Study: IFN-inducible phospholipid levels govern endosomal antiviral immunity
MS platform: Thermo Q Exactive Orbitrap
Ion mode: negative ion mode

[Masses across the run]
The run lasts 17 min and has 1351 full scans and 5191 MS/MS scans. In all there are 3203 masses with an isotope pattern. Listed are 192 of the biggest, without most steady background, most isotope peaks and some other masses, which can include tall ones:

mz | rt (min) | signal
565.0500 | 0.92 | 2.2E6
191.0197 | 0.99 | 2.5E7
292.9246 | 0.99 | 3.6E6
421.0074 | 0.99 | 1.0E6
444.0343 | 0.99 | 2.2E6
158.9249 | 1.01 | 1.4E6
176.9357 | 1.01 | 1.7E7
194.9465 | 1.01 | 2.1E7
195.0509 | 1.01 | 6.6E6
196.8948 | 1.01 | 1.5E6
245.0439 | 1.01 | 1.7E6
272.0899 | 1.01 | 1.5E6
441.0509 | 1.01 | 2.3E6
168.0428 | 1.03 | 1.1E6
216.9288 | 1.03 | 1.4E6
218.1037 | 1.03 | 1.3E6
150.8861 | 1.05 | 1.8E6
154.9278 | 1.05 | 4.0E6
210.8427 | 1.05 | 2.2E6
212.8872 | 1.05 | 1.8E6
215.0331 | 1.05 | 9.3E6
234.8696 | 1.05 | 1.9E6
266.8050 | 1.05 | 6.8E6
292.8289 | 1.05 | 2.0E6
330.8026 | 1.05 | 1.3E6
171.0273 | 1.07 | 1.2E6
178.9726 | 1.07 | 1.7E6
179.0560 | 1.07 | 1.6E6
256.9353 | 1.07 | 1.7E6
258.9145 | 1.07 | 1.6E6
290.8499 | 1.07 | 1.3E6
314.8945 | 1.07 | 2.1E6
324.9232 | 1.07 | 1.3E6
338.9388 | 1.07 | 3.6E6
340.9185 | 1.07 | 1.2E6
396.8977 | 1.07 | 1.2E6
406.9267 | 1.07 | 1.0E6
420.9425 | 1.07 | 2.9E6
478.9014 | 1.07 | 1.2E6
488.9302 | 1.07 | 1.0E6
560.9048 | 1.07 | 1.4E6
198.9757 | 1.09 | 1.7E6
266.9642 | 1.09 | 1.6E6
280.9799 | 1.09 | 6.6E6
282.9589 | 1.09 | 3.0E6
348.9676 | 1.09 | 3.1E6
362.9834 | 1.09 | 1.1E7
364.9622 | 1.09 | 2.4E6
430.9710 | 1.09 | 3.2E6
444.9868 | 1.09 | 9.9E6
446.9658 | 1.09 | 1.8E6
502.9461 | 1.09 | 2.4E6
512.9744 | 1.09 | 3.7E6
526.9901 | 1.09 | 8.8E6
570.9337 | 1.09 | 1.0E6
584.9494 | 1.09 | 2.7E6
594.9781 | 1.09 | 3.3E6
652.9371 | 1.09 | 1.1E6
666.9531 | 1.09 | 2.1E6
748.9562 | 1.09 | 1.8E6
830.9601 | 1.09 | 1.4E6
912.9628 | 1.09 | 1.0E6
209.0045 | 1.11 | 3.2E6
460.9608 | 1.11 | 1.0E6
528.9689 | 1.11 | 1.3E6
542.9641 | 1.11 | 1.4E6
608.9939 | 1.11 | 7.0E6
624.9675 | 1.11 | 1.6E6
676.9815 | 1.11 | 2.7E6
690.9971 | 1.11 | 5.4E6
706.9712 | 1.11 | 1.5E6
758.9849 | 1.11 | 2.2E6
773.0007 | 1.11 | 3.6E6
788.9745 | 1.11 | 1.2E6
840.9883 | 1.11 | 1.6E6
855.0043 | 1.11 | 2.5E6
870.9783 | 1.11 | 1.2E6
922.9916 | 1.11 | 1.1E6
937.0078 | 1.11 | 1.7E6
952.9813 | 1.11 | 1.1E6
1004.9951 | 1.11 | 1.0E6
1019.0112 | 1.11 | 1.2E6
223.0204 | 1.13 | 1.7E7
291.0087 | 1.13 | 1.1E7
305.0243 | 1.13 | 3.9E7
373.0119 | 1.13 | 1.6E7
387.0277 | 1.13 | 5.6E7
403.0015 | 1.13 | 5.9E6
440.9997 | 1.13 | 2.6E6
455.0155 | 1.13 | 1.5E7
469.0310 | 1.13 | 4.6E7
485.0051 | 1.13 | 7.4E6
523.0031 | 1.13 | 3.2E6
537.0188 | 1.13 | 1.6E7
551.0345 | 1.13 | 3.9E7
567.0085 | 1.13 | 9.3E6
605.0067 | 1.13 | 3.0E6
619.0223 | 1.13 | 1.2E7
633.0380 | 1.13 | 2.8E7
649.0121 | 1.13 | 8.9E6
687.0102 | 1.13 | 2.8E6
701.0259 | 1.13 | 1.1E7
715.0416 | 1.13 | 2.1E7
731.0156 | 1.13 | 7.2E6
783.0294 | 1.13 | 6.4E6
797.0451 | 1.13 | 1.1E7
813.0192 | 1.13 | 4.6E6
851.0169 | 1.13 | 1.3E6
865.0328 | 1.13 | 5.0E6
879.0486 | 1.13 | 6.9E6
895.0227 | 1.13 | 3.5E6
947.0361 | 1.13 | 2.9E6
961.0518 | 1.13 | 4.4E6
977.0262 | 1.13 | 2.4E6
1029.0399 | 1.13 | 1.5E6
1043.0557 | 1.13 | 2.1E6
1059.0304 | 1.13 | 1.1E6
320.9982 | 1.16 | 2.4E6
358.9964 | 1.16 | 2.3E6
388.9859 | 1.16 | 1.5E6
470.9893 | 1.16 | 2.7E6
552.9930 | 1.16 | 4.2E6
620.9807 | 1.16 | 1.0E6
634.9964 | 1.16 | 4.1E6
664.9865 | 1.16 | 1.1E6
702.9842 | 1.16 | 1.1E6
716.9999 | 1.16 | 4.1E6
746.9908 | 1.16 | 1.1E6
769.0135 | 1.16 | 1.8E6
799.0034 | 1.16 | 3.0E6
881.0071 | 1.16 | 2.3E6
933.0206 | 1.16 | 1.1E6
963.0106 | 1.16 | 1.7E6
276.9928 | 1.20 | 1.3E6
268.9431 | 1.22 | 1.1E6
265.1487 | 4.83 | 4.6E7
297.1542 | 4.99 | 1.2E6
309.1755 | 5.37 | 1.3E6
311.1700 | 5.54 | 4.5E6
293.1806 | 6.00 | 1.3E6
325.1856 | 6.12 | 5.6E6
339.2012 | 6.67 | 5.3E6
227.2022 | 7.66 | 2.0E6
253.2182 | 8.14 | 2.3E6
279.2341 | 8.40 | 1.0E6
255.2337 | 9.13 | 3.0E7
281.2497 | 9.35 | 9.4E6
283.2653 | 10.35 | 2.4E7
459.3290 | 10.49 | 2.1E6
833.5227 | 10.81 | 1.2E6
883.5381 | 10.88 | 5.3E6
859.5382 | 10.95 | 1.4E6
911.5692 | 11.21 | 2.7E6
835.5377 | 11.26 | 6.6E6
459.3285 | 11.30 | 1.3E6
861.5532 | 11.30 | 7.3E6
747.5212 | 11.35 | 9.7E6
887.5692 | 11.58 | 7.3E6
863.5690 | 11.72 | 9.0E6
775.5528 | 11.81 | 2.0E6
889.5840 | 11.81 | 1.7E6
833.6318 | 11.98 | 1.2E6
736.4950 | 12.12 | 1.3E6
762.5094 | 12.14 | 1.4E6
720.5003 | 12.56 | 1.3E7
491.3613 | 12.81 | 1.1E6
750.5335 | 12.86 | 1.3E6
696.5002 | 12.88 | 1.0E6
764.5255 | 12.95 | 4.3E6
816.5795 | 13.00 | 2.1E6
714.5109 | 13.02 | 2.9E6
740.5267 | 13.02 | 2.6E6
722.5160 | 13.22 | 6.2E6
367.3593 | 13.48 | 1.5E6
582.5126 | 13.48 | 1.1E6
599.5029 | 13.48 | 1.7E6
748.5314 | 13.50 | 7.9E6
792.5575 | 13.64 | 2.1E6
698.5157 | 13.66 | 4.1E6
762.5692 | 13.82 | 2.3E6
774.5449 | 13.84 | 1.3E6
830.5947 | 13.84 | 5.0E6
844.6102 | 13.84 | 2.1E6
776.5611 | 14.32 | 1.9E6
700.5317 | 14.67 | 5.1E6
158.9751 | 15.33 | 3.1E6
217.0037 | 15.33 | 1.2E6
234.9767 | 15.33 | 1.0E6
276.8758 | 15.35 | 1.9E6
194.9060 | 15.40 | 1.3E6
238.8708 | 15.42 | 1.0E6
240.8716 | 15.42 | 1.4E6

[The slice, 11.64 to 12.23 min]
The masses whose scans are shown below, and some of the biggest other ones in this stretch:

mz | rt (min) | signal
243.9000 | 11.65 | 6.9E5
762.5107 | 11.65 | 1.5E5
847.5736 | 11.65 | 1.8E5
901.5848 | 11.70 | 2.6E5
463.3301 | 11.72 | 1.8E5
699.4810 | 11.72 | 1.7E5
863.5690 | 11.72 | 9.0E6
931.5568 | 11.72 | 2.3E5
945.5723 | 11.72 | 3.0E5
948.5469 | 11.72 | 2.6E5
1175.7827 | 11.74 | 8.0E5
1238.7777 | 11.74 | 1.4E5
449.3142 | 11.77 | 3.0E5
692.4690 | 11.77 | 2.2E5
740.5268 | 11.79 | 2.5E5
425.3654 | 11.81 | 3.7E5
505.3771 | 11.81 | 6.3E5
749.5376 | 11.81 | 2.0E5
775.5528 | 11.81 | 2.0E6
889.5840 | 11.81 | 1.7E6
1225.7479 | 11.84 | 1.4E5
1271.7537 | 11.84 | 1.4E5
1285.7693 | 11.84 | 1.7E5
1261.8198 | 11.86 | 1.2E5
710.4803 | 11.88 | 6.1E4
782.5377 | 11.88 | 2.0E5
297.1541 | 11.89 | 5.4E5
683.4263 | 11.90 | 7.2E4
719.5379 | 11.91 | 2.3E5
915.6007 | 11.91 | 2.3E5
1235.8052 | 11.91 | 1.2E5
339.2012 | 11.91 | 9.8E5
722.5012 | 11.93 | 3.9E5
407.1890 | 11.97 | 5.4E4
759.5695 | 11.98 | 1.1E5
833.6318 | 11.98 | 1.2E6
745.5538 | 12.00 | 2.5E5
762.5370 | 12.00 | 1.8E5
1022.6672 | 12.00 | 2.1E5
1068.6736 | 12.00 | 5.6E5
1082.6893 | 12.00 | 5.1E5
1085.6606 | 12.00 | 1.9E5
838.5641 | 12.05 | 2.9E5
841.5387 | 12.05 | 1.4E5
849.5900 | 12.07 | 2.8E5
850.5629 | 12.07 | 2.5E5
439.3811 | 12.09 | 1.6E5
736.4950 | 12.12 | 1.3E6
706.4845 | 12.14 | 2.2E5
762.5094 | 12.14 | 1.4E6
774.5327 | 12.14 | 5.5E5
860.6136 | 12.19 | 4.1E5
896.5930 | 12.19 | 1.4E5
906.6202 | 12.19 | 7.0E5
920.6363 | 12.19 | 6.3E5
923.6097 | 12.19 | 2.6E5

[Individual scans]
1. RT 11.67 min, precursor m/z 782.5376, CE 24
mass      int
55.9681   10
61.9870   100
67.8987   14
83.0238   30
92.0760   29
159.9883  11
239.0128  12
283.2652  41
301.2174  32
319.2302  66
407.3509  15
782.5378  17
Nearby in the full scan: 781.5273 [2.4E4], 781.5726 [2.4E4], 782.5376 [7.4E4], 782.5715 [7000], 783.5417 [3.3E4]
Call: Composition C43H77NO9P-; not identified further.

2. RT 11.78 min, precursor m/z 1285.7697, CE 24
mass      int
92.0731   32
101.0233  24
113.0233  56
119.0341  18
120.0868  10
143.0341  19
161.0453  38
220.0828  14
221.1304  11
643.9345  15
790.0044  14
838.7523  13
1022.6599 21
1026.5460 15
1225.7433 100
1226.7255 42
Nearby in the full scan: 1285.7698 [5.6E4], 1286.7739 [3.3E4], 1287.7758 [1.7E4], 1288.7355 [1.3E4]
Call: Tentative composition C62H113N2O25-. Another ion of the same compound would help confirm this.
Peak assignments: 161.0453: C6H9O5-; 220.0828: C8H14NO6-; 221.1304: C12H17N2O2-; 838.7523: C51H100NO7-; 1225.7433: C60H109N2O23- (C2H4O2 lost); 1226.7255: C60H108NO24- (C2H5NO lost)

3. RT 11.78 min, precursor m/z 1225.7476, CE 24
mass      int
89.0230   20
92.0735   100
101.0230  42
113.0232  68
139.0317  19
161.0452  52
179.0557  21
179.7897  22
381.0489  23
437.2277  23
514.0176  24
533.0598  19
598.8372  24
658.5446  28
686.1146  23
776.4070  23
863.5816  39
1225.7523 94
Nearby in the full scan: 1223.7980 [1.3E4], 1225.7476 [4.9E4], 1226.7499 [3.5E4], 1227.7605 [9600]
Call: Comes out with scan 2, and the two masses fit one molecule, C60H110N2O23, as [M+CH3COO]- there and [M-H]- here. So this ion is probably C60H109N2O23-.

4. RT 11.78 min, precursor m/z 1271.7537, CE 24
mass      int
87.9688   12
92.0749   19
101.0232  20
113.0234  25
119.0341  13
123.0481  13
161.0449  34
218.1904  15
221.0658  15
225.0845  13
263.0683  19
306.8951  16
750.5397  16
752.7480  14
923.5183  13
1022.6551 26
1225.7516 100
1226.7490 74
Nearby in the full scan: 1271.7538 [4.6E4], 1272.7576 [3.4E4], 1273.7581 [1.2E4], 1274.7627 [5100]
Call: Comes out with scan 2, and the two masses fit one molecule, C60H110N2O23, as [M+CH3COO]- there and [M+HCOO]- here. So this ion is probably C61H111N2O25-.

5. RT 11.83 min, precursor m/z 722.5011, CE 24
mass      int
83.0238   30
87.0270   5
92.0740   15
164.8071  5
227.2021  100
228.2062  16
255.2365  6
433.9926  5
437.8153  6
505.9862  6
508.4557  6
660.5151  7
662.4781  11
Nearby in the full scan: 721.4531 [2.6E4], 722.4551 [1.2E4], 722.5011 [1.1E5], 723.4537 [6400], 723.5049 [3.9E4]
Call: phosphatidylcholine; PC 14:0_14:0; C36H72NO8P; [M+HCOO]-. Branching and the place of the chain on the backbone are not determined.
Peak assignments: 227.2021: C14H27O2-; 662.4781: C35H69NO8P- (C2H4O2 lost)

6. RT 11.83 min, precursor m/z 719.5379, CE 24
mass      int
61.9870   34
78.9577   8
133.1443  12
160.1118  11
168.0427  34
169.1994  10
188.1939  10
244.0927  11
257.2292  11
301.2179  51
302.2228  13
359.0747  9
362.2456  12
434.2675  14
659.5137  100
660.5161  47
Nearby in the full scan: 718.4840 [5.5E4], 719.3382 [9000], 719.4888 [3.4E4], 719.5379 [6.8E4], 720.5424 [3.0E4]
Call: Level 3: SM 32:1;O2 | C37H75N2O6P | [M+HCOO]-. Sum composition; the individual chains are not resolved.
Peak assignments: 168.0427: C4H11NO4P-; 301.2179: C20H29O2-; 434.2675: C21H41NO6P-; 659.5137: C36H72N2O6P- (C2H4O2 lost)

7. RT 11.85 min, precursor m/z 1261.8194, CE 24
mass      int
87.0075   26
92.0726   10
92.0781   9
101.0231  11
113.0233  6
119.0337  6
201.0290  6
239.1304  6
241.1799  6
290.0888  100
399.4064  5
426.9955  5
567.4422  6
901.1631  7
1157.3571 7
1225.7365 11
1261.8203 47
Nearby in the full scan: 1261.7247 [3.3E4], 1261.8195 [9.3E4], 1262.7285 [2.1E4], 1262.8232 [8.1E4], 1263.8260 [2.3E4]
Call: Tentatively GM3 d18:1/24:1, CCCCCCCCC=CCCCCCCCCCCCCCC(=O)NC(COC1OC(CO)C(OC2OC(CO)C(O)C(OC3(C(=O)O)CC(O)C(NC(C)=O)C(C(O)C(O)CO)O3)C2O)C(O)C1O)C(O)C=CCCCCCCCCCCCCC or a related isomer (C65H118N2O21, [M-H]-).
Chance of each structure for C65H118N2O21 [M-H]-: GM3 d18:1/24:1, CCCCCCCCC=CCCCCCCCCCCCCCC(=O)NC(COC1OC(CO)C(OC2OC(CO)C(O)C(OC3(C(=O)O)CC(O)C(NC(C)=O)C(C(O)C(O)CO)O3)C2O)C(O)C1O)C(O)C=CCCCCCCCCCCCCC 16%; GM3 d20:1/22:1, CCCCCCCCC=CCCCCCCCCCCCC(=O)NC(COC1OC(CO)C(OC2OC(CO)C(O)C(OC3(C(=O)O)CC(O)C(NC(C)=O)C(C(O)C(O)CO)O3)C2O)C(O)C1O)C(O)C=CCCCCCCCCCCCCCCC 8%; CCCCCCCCC=CCCCCCC(=O)NC(COC1OC(CO)C(OC2OC(CO)C(O)C(OC3(C(=O)O)CC(O)C(NC(C)=O)C(C(O)C(O)CO)O3)C2O)C(O)C1O)C(O)C=CCCCCCCCCCCCCCCCCCCCCC 5%; CCCCCC=CC=CCCCCCCCCC(=O)NC(COC1OC(CO)C(OC2OC(CO)C(O)C(OC3(C(=O)O)CC(O)C(NC(C)=O)C(C(O)C(O)CO)O3)C2O)C(O)C1O)C(O)CCCCCCCCCCCCCCCCCCCCC 4%; not listed 67%
Peak assignments: 92.0726: C3H10NO2-; 290.0888: C11H16NO8-; 1261.8203: C65H117N2O21- precursor

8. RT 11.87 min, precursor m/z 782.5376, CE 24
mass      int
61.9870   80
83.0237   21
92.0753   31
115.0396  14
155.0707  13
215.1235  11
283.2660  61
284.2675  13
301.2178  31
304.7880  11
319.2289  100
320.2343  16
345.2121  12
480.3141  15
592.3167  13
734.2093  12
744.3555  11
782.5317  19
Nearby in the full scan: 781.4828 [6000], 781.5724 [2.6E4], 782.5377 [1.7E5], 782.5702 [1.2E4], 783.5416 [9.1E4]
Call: Composition C43H77NO9P-; not identified further. A better scan would help confirm this.

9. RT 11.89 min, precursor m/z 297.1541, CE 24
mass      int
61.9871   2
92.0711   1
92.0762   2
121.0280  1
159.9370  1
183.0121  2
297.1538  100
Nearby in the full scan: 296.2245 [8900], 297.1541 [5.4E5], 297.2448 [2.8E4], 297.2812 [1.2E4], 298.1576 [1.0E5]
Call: Composition C16H25O3S-; not identified further.

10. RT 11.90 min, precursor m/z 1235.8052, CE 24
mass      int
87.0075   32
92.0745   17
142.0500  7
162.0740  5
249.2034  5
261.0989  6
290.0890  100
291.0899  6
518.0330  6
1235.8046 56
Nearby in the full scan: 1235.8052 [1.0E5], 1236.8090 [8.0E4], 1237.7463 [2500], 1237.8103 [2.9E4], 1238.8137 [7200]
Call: Likely formula C63H116N2O21 ([M-H]-, ion C63H115N2O21-).
Chance of each structure for C63H116N2O21 [M-H]-: GM3 d18:1/22:0, CCCCCCCCCCCCCC=CC(O)C(COC1OC(CO)C(OC2OC(CO)C(O)C(OC3(C(=O)O)CC(O)C(NC(C)=O)C(C(O)C(O)CO)O3)C2O)C(O)C1O)NC(=O)CCCCCCCCCCCCCCCCCCCCC 20%; GM3 d20:0/20:1, CCCCCCCCC=CCCCCCCCCCC(=O)NC(COC1OC(CO)C(OC2OC(CO)C(O)C(OC3(C(=O)O)CC(O)C(NC(C)=O)C(C(O)C(O)CO)O3)C2O)C(O)C1O)C(O)CCCCCCCCCCCCCCCCC 15%; CCCCCCCCCCCCCCCCCC=CC(O)C(COC1OC(CO)C(OC2OC(CO)C(O)C(OC3(C(=O)O)CC(O)C(NC(C)=O)C(C(O)C(O)CO)O3)C2O)C(O)C1O)NC(=O)CCCCCCCCCCCCCCCCC 4%; CCCCCCCCCCCCCCCCCCCC=CC(O)C(COC1OC(CO)C(OC2OC(CO)C(O)C(OC3(C(=O)O)CC(O)C(NC(C)=O)C(C(O)C(O)CO)O3)C2O)C(O)C1O)NC(=O)CCCCCCCCCCCCCCC 4%; CCCCCCCCCCCC=CC(O)C(COC1OC(CO)C(OC2OC(CO)C(O)C(OC3(C(=O)O)CC(O)C(NC(C)=O)C(C(O)C(O)CO)O3)C2O)C(O)C1O)NC(=O)CCCCCCCCCCCCCCCCCCCCCCC 3%; not listed 54%
Peak assignments: 261.0989: C11H17O7-; 290.0890: C11H16NO8-; 1235.8046: C63H115N2O21- precursor

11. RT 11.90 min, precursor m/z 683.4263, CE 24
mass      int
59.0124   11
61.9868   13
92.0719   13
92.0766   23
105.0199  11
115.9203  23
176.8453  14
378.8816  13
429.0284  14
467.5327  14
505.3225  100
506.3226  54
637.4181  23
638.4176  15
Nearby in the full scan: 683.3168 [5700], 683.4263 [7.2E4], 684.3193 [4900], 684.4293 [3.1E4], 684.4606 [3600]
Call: Losses from the precursor: CH2O2 to 637.4181. No confident formula. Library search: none.

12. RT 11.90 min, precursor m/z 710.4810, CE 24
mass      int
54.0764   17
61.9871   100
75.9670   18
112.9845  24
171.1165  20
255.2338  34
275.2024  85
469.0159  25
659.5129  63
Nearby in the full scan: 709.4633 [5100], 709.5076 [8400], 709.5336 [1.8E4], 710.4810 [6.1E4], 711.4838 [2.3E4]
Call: Tentative composition C39H69NO8P-. A better scan would help confirm this.

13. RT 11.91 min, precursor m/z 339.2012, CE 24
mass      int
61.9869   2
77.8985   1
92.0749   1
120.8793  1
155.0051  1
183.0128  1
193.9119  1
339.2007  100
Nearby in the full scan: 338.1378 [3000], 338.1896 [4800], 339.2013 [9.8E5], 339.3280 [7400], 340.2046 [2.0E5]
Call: Tentative composition C19H31O3S-. A better scan would help confirm this.

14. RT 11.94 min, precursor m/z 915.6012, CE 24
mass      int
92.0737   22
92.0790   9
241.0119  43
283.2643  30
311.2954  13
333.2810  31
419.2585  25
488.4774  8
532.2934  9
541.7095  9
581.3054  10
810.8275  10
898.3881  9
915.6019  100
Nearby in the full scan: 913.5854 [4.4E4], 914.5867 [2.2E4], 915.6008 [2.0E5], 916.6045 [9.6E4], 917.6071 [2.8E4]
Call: The fragments point to phosphatidylinositol: PI 18:0_22:3, C49H89O13P, [M-H]-.
Peak assignments: 241.0119: C6H10O8P-; 283.2643: C18H35O2-; 311.2954: C20H39O2-; 333.2810: C22H37O2-; 419.2585: C21H40O6P-; 915.6019: C49H88O13P- precursor

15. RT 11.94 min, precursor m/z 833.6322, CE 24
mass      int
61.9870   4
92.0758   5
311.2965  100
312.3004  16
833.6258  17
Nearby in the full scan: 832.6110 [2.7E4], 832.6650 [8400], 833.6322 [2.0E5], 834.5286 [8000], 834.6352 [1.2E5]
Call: Likely formula C46H91O10P ([M-H]-, ion C46H90O10P-).
Peak assignments: 311.2965: C20H39O2-; 833.6258: C46H90O10P- precursor

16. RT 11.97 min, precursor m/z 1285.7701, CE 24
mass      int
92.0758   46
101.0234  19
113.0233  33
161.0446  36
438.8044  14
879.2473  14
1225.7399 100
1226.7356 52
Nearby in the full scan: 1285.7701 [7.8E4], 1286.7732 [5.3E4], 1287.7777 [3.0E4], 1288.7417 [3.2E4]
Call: Tentative composition C62H113N2O25-.

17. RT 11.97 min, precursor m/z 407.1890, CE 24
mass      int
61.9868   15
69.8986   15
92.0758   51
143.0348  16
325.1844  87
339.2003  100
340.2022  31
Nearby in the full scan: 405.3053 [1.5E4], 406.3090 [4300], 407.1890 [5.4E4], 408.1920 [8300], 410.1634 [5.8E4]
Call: Tentative composition C20H32NaO5S-. Another ion of the same compound would help confirm this.
Peak assignments: 143.0348: C6H7O4-; 325.1844: C18H29O3S- (C2H3NaO2 lost); 339.2003: C19H31O3S- (CHNaO2 lost)

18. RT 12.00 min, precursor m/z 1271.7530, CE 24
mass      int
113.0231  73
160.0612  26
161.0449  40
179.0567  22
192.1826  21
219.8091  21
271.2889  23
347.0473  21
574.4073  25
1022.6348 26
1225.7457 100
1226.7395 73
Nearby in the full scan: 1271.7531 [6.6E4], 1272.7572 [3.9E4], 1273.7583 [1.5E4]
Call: This mass peaks at the same time as that of scan 2, and the two masses fit one molecule, C60H110N2O23, as [M+CH3COO]- there and [M+HCOO]- here. That would make the ion C61H111N2O25-.
Peak assignments: 160.0612: C6H10NO4-; 161.0449: C6H9O5-; 179.0567: C6H11O6-; 1225.7457: C60H109N2O23- (CH2O2 lost)

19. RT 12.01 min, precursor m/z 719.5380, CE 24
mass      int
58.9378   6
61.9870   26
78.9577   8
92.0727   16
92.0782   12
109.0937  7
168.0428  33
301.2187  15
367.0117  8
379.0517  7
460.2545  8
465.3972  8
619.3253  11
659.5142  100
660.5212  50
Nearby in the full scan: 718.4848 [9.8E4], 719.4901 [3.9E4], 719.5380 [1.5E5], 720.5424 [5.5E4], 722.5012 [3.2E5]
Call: Fragments are those of a sphingomyelin. Mass fits SM 32:1;O2, C37H75N2O6P, as [M+HCOO]-. Only the total of carbons and double bonds is known.
Peak assignments: 92.0727: C3H10NO2-; 168.0428: C4H11NO4P-; 301.2187: C20H29O2-; 465.3972: C29H53O4-; 659.5142: C36H72N2O6P- (C2H4O2 lost)

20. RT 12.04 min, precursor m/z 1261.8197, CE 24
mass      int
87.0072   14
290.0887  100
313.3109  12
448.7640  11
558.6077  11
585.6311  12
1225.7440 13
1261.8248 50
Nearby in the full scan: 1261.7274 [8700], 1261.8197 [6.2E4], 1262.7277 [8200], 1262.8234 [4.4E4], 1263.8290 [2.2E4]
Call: Tentatively GM3 d18:1/24:1, CCCCCCCCC=CCCCCCCCCCCCCCC(=O)NC(COC1OC(CO)C(OC2OC(CO)C(O)C(OC3(C(=O)O)CC(O)C(NC(C)=O)C(C(O)C(O)CO)O3)C2O)C(O)C1O)C(O)C=CCCCCCCCCCCCCC or a related isomer (C65H118N2O21, [M-H]-).
Peak assignments: 290.0887: C11H16NO8-; 313.3109: C20H41O2-; 1261.8248: C65H117N2O21- precursor

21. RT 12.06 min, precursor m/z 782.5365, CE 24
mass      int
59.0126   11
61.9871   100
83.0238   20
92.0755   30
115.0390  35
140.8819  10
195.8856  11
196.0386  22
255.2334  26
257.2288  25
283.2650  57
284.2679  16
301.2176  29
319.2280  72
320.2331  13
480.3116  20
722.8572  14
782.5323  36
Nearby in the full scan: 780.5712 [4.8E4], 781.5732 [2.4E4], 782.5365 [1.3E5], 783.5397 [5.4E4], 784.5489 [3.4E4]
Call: Composition C43H77NO9P-; not identified further.
Peak assignments: 196.0386: C5H11NO5P-; 255.2334: C16H31O2-; 257.2288: C19H29-; 283.2650: C18H35O2-; 301.2176: C20H29O2-; 319.2280: C20H31O3-; 480.3116: C23H47NO7P-; 782.5323: C43H77NO9P- precursor

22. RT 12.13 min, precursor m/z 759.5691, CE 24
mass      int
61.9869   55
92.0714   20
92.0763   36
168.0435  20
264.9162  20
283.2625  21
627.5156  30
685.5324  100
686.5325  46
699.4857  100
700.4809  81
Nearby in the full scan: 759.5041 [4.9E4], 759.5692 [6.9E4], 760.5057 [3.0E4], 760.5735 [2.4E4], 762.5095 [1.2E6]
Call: Composition C41H80N2O8P-; not identified further. The spectrum may be mixed.

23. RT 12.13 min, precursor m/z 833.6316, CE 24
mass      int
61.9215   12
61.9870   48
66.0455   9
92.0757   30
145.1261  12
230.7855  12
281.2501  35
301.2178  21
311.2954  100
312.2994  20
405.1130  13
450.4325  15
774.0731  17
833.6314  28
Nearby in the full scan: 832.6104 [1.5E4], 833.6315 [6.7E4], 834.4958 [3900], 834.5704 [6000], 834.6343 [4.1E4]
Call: Tentative composition C46H90O10P-.
Peak assignments: 281.2501: C18H33O2-; 301.2178: C20H29O2-; 311.2954: C20H39O2-; 833.6314: C46H90O10P- precursor

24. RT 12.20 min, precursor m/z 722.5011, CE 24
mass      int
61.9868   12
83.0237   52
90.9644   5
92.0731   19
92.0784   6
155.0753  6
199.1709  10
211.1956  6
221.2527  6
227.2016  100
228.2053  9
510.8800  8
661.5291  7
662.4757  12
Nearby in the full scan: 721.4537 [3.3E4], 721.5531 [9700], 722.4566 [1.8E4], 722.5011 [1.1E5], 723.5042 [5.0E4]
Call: phosphatidylcholine; PC 14:0_14:0; C36H72NO8P; [M+HCOO]-. The spectrum gives chain length, not branching or attachment site.
Peak assignments: 199.1709: C12H23O2-; 227.2016: C14H27O2-

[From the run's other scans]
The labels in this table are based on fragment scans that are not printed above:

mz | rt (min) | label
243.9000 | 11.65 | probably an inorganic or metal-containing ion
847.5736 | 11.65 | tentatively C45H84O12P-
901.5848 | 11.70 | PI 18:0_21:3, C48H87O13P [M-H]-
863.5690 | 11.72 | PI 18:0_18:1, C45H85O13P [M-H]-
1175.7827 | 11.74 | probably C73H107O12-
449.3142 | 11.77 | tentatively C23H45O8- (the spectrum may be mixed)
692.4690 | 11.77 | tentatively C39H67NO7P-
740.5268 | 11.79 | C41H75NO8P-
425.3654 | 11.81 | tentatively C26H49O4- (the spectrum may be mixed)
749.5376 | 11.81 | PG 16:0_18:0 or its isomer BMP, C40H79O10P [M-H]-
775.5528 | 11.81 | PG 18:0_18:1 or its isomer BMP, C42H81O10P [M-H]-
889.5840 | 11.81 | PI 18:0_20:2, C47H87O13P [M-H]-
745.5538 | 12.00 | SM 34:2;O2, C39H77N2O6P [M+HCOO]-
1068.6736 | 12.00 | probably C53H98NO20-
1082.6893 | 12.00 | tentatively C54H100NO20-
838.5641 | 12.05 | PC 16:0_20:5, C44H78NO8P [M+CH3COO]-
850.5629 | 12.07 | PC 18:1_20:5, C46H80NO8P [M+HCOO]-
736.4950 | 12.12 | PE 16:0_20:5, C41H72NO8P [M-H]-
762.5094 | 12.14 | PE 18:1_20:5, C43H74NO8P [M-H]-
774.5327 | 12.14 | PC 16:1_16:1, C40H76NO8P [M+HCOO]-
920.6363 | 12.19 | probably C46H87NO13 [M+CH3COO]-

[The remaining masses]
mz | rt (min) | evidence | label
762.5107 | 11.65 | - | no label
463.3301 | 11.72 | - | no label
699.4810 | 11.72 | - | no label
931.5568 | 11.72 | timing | probably [M-H+HCOONa]- of the molecule that gives 863.5690 (PI 18:0_18:1)
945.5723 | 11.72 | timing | probably [M-H+CH3COONa]- of the molecule that gives 863.5690 (PI 18:0_18:1)
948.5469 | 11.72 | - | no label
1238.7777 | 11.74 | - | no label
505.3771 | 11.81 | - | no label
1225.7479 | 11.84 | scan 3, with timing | probably [M-H]- of the molecule that gives 1285.7693 (tentatively C60H110N2O23)
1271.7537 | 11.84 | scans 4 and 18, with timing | probably [M+HCOO]- of the molecule that gives 1285.7693 (tentatively C60H110N2O23)
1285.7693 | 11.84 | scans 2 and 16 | tentatively C62H113N2O25-, which with 1225.7479 and 1271.7537 fits [M+CH3COO]- of C60H110N2O23
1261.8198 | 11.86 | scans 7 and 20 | tentatively GM3 d18:1/24:1 or an isomer, C65H118N2O21 [M-H]-
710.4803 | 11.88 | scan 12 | tentatively C39H69NO8P-
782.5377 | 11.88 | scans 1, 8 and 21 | probably C43H77NO9P-
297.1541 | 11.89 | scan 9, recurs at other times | probably C16H25O3S- (perhaps background, or a peak's tail)
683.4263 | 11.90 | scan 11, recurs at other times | no label (perhaps background, or a peak's tail)
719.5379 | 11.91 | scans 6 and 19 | SM 32:1;O2, C37H75N2O6P [M+HCOO]-
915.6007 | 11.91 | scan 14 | PI 18:0_22:3, C49H89O13P [M-H]-
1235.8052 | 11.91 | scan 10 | probably C63H116N2O21 [M-H]-
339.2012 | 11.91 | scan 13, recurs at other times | tentatively C19H31O3S- (perhaps background, or a peak's tail)
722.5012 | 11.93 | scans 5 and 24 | PC 14:0_14:0, C36H72NO8P [M+HCOO]-
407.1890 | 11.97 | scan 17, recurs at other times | tentatively C20H32NaO5S- (perhaps background, or a peak's tail)
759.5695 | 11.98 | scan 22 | probably C41H80N2O8P- (the spectrum may be mixed)
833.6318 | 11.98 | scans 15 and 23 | probably C46H91O10P [M-H]-
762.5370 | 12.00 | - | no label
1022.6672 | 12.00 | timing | probably [M-H]- of the molecule that gives 1068.6736 (C52H97NO18)
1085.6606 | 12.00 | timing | probably [M+NO3]- of the molecule that gives 1068.6736 (C52H97NO18)
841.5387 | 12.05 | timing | probably [M+NO3]- of the molecule that gives 838.5641 (PC 16:0_20:5)
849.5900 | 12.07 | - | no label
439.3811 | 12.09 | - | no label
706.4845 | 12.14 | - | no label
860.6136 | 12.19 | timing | probably [M-H]- of the molecule that gives 920.6363 (C46H87NO13)
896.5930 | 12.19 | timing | probably [M+Cl]- of the molecule that gives 920.6363 (C46H87NO13)
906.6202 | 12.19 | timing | probably [M+HCOO]- of the molecule that gives 920.6363 (C46H87NO13)
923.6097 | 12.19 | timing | probably [M+NO3]- of the molecule that gives 920.6363 (C46H87NO13)

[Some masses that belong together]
- At 11.72 min, 3 masses probably come from one molecule, PI 18:0_18:1 (C45H85O13P): 863.5690 [M-H]-, 931.5568 [M-H+HCOONa]- and 945.5723 [M-H+CH3COONa]-.
- At 11.84 min, 3 masses probably come from one molecule, C60H110N2O23: 1285.7693 [M+CH3COO]-, 1225.7479 [M-H]- and 1271.7537 [M+HCOO]-.
- At 12.00 min, 3 masses probably come from one molecule, C52H97NO18: 1068.6736 [M+HCOO]-, 1022.6672 [M-H]- and 1085.6606 [M+NO3]-.
- At 12.05 min, 2 masses probably come from one molecule, PC 16:0_20:5 (C44H78NO8P): 838.5641 [M+CH3COO]- and 841.5387 [M+NO3]-.
- At 12.19 min, 5 masses probably come from one molecule, C46H87NO13: 920.6363 [M+CH3COO]-, 860.6136 [M-H]-, 906.6202 [M+HCOO]-, 896.5930 [M+Cl]- and 923.6097 [M+NO3]-.